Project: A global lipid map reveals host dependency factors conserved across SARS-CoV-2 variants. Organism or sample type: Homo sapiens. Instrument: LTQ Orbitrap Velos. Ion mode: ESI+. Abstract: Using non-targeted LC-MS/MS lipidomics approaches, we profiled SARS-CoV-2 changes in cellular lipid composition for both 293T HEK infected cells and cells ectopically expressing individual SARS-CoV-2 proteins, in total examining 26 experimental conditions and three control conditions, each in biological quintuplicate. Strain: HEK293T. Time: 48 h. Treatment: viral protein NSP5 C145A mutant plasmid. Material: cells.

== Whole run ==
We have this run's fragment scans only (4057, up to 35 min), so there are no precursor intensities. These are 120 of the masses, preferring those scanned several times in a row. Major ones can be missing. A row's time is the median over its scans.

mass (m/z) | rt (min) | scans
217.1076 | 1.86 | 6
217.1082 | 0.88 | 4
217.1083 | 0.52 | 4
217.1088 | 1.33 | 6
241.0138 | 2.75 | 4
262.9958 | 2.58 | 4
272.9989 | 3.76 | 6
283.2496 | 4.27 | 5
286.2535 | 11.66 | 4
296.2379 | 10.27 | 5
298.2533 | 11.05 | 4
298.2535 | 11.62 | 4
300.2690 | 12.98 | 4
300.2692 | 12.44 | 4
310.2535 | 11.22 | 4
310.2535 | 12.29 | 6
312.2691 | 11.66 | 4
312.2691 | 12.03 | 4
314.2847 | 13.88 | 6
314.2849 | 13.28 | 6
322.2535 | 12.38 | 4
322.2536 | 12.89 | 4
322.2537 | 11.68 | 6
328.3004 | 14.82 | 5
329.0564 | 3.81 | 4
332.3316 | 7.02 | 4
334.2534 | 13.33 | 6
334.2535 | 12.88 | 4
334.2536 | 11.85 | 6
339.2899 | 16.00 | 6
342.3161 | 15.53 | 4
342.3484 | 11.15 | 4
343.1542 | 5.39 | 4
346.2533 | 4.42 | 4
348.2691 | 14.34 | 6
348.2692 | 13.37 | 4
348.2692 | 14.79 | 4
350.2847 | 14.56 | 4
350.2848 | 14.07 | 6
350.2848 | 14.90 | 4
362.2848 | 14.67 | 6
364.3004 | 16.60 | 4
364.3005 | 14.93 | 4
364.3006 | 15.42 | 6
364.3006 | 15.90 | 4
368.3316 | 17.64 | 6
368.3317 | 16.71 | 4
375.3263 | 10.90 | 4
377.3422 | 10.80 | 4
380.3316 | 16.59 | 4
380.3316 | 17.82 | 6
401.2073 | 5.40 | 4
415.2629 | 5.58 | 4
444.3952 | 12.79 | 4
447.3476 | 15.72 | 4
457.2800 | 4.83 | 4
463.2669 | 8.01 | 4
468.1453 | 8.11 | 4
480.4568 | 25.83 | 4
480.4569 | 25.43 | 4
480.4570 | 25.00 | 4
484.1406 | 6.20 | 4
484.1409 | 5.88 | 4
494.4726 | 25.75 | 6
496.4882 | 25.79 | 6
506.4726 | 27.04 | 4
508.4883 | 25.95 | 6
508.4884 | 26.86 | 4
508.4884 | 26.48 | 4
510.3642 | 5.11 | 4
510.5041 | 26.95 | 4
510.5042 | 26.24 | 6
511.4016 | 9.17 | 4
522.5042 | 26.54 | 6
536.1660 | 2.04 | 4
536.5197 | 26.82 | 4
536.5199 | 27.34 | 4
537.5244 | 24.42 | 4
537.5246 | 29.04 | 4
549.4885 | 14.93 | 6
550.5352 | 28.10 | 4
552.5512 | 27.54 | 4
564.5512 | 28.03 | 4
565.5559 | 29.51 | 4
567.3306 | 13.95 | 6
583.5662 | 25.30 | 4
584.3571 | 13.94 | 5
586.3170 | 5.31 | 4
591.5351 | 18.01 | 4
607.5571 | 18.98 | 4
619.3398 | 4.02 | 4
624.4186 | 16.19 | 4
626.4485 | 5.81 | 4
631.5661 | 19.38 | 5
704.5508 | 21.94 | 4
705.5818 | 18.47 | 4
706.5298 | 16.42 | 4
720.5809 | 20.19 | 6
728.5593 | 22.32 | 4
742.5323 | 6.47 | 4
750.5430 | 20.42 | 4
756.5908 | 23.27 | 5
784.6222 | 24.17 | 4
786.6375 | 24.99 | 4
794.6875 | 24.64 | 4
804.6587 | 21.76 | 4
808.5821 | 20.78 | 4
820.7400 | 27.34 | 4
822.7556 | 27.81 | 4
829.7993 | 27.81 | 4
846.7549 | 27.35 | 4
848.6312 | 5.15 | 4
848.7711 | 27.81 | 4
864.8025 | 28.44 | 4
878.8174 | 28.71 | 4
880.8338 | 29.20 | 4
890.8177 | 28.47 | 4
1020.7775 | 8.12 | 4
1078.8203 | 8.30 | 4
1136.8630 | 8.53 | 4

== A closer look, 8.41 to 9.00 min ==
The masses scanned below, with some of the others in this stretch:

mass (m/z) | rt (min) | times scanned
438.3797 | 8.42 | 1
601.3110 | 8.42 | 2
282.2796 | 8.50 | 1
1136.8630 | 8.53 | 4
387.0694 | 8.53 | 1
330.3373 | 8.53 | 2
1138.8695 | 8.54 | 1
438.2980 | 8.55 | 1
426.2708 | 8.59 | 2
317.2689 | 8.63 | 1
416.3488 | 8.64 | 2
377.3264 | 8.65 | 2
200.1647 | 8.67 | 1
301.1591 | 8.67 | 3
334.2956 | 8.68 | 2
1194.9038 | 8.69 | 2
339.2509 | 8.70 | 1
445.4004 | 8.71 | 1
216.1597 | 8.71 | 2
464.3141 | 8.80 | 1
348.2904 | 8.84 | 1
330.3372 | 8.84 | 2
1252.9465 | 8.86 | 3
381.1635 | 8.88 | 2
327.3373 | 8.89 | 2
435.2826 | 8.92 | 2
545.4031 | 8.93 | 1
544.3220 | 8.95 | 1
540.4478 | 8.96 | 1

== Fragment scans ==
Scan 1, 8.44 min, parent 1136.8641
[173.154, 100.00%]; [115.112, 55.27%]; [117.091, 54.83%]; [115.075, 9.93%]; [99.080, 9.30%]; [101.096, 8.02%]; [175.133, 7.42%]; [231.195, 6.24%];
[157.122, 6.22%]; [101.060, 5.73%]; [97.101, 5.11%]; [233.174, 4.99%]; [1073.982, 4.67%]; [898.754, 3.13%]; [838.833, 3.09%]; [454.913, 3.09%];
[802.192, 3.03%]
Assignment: Fragments with one fitting formula: 173.154 C10H21O2+, 157.122 C9H17O2+, 117.091 C6H13O2+, 115.112 C7H15O+, 115.075 C6H11O2+, 101.096 C6H13O+, 101.060 C5H9O2+, 97.101 C7H13+.

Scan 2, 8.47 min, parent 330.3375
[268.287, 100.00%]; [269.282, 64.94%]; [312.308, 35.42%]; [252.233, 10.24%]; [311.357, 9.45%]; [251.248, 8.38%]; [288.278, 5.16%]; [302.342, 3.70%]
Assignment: Ion formula probably C20H44NO2+. Much of the strong signal is not assigned to this ion.

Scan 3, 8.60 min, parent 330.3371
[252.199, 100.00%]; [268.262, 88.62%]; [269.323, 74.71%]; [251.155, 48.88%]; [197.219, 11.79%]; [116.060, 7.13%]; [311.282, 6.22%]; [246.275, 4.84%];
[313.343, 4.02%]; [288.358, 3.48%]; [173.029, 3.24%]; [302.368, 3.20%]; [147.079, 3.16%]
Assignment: Ion formula probably C20H44NO2+. Much of the strong signal is not assigned to this ion.

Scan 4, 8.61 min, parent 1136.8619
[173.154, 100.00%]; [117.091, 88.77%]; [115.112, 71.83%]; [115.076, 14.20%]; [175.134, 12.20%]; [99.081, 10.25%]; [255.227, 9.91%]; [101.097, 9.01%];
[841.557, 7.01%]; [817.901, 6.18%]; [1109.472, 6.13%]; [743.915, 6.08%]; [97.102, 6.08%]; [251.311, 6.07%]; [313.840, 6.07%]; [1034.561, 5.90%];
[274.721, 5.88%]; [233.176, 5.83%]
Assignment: Fragments with one fitting formula: 173.154 C10H21O2+, 117.091 C6H13O2+, 115.112 C7H15O+, 115.076 C6H11O2+, 99.081 C6H11O+, 97.102 C7H13+.

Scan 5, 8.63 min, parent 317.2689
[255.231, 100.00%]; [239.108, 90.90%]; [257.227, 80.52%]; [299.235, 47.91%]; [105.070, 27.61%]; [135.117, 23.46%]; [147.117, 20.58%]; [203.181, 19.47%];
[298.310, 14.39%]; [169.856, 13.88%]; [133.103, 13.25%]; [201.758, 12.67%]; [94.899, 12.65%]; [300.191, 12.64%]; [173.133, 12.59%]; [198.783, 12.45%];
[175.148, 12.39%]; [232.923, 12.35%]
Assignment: Ion formula probably C18H37O4+.

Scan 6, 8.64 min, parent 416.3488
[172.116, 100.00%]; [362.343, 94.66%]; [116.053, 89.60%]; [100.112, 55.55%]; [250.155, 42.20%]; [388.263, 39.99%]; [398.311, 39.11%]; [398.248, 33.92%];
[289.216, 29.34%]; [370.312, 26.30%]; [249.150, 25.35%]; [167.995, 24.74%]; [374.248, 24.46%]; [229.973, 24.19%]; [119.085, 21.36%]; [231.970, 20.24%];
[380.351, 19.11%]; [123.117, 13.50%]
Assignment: Fragments with one fitting formula: 123.117 C9H15+, 119.085 C9H11+, 100.112 C6H14N+.

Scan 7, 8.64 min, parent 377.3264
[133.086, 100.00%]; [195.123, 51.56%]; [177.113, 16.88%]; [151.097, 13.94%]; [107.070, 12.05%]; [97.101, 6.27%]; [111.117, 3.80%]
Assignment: Likely formula C21H44O5 ([M+H]+, ion C21H45O5+). Estimated probability 0.98. Likely class: Organooxygen compounds.
Peaks: 97.101 C7H13+; 107.070 C4H11O3+; 151.097 C6H15O4+; 195.123 C8H19O5+

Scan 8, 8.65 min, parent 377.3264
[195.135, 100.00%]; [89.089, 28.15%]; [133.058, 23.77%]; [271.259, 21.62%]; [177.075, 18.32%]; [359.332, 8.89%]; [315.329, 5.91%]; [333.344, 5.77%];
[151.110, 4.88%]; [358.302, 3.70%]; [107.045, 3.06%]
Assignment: Composition C21H45O5+; not identified further. This scan alone may not settle the call. Much of the strong signal is not assigned to this ion.

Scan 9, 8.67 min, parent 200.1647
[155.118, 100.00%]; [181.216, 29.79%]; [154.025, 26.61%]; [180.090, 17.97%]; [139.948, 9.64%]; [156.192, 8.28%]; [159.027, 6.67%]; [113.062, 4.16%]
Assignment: Ion formula probably C11H22NO2+. Much of the strong signal is not assigned to this ion.

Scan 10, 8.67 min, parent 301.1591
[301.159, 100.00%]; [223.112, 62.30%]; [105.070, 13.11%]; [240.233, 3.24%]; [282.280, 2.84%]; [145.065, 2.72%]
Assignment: Ion formula probably C22H21O+. Estimated probability 0.60.
Peaks: 105.070 C8H9+; 145.065 C10H9O+; 223.112 C16H15O+; 301.159 precursor

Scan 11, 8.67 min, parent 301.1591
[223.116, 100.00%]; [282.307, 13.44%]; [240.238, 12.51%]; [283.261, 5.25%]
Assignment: Composition C22H21O+; not identified further. This scan alone may not settle the call. Much of the strong signal is not assigned to this ion.

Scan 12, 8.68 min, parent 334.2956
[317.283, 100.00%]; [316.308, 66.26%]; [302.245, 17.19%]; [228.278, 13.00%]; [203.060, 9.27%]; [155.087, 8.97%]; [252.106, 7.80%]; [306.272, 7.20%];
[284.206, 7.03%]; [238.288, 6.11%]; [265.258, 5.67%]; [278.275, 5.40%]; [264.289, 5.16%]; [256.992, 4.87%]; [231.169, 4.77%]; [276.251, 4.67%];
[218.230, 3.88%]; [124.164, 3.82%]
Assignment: Ion formula probably C18H40NO4+. This ion alone may not settle the call. Much of the strong signal is not assigned to this ion.

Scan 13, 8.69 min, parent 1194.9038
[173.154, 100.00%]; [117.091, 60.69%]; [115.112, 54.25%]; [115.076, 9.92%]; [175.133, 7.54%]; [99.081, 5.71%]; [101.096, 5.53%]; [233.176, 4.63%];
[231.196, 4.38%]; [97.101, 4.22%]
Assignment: Fragments with one fitting formula: 173.154 C10H21O2+, 117.091 C6H13O2+, 115.112 C7H15O+, 115.076 C6H11O2+, 101.096 C6H13O+, 99.081 C6H11O+.

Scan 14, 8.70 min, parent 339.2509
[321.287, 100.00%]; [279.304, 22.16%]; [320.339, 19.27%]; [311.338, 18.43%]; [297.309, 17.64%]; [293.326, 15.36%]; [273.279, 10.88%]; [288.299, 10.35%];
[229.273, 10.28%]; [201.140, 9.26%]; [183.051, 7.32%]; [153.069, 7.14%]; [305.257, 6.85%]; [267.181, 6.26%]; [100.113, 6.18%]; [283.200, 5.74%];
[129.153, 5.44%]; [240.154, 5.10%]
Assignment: Ion formula probably C18H36NaO4+. This ion alone may not settle the call. Much of the strong signal is not assigned to this ion.

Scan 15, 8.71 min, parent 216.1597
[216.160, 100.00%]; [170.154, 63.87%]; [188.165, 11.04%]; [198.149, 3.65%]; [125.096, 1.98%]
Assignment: Likely formula C11H21NO3 ([M+H]+, ion C11H22NO3+). Estimated probability 0.92.
Candidates for C11H21NO3 [M+H]+, with the chance of each: CN(C)C(=O)CCCCCCCC(=O)O (in silico): 0.19; something else: 0.81
Peaks: 170.154 C10H20NO+; 188.165 C10H22NO2+; 198.149 C11H20NO2+; 216.160 precursor

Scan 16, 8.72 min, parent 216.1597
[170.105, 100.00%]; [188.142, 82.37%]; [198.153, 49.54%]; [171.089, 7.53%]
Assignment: Ion formula probably C11H22NO3+. Much of the strong signal is not assigned to this ion.

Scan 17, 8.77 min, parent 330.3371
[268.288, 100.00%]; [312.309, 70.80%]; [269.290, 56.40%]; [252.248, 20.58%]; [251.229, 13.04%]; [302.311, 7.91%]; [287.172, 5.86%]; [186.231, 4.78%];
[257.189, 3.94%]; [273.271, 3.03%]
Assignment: Composition C20H44NO2+; not identified further. This scan alone may not settle the call. Much of the strong signal is not assigned to this ion.

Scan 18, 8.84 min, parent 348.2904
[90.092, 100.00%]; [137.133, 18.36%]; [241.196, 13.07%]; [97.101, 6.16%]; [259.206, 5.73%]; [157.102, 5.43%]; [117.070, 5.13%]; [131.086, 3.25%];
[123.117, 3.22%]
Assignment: Ion formula probably C22H38NO2+. Estimated probability 0.84.
Peaks: 90.092 C4H12NO+; 97.101 C7H13+; 117.070 C9H9+; 137.133 C10H17+; 157.102 C12H13+; 259.206 C18H27O+

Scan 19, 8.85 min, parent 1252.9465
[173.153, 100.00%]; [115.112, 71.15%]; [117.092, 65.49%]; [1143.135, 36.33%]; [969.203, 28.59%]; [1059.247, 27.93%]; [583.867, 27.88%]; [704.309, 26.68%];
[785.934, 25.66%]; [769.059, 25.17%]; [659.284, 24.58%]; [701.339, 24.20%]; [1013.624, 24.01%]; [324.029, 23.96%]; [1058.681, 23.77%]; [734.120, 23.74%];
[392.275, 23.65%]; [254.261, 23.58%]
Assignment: Fragments with one fitting formula: 117.092 C6H13O2+, 115.112 C7H15O+.

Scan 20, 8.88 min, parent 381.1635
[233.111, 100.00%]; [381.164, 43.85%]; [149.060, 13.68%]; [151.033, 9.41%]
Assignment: Likely formula C22H24N2O2S ([M+H]+, ion C22H25N2O2S+). Estimated probability 0.86.
Peaks: 149.060 C9H9O2+; 151.033 C7H7N2S+; 233.111 C13H17N2S+; 381.164 precursor

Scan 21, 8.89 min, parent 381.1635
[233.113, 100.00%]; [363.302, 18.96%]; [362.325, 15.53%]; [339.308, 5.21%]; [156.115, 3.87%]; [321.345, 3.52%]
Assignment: Ion formula probably C22H25N2O2S+. This scan alone may not settle the call.

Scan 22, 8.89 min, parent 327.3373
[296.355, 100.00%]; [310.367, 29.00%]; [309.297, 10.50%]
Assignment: Composition C20H43N2O+; not identified further. This scan alone may not settle the call. Much of the strong signal is not assigned to this ion.

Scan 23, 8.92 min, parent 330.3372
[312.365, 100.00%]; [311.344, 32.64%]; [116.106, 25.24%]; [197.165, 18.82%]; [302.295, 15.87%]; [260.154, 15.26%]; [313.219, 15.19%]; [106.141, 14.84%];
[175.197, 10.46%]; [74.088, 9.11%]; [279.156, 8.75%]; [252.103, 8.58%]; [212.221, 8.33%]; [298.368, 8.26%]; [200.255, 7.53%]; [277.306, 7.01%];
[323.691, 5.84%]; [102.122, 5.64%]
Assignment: Ion formula probably C20H44NO2+. Much of the strong signal is not assigned to this ion.

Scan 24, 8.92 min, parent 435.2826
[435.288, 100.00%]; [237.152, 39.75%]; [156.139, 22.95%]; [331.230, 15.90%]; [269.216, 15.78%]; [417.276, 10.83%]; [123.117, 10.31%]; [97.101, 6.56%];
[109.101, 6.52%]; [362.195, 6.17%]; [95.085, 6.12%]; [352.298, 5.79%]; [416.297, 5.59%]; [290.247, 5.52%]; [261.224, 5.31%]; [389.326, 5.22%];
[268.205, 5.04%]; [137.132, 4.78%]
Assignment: Fragments with one fitting formula: 156.139 C9H18NO+, 137.132 C10H17+, 123.117 C9H15+, 97.101 C7H13+, 95.085 C7H11+.

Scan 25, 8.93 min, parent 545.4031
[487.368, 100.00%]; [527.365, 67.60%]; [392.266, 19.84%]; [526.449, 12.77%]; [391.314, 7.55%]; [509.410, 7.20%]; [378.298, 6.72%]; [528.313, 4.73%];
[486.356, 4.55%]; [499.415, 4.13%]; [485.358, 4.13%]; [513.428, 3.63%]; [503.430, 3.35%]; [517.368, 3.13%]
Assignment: Composition C28H58NaO8+; not identified further. This ion alone may not settle the call. Much of the strong signal is not assigned to this ion.

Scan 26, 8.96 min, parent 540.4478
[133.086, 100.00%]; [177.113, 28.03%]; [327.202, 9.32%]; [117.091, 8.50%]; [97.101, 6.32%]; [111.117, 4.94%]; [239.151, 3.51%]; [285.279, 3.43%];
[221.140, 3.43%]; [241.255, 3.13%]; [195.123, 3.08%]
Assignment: Likely formula C28H58O8 ([M+NH4]+, ion C28H62NO8+). This scan alone may not settle the call. Estimated probability 0.86.
Candidates for C28H58O8 [M+NH4]+, with the chance of each: CCCCCCCCCCCCCCOCCOCCOCCOCCOCCOCCOCCO: 0.23; something else: 0.77
Peaks: 97.101 C7H13+; 111.117 C8H15+; 117.091 C6H13O2+; 327.202 C14H31O8+

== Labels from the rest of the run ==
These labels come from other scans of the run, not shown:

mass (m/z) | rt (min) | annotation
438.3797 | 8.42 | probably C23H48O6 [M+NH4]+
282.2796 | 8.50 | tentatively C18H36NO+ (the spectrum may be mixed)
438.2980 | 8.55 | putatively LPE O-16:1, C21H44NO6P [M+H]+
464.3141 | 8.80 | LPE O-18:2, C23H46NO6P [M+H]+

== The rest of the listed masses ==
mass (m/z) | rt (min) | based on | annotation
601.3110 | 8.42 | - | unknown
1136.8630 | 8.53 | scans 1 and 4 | unknown
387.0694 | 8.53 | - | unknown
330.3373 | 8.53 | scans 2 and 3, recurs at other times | tentatively C20H44NO2+ (the spectrum may be mixed) (perhaps background, or a peak's tail)
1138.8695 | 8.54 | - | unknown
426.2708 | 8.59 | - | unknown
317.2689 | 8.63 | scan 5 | tentatively C18H37O4+
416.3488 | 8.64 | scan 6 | unknown
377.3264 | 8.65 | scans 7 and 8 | probably C21H44O5 [M+H]+
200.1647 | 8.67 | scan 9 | tentatively C11H22NO2+ (the spectrum may be mixed)
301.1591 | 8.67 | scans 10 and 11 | tentatively C22H21O+
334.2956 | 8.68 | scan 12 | tentatively C18H40NO4+ (the spectrum may be mixed)
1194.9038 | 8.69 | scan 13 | unknown
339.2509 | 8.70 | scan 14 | tentatively C18H36NaO4+ (the spectrum may be mixed)
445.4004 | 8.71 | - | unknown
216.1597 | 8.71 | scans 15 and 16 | probably C11H21NO3 [M+H]+
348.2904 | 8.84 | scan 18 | tentatively C22H38NO2+
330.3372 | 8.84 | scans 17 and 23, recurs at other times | probably C20H44NO2+ (the spectrum may be mixed) (perhaps background, or a peak's tail)
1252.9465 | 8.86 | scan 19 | unknown
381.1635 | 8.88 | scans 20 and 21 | probably C22H24N2O2S [M+H]+
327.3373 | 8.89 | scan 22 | probably C20H43N2O+ (the spectrum may be mixed)
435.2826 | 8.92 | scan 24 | unknown
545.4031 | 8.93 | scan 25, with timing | probably [M+Na]+ of the molecule that gives 540.4478 (C28H58O8)
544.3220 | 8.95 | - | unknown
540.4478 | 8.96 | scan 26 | probably C28H58O8 [M+NH4]+

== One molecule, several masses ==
- At 8.96 min, 2 masses probably come from one molecule, C28H58O8: 540.4478 [M+NH4]+ and 545.4031 [M+Na]+.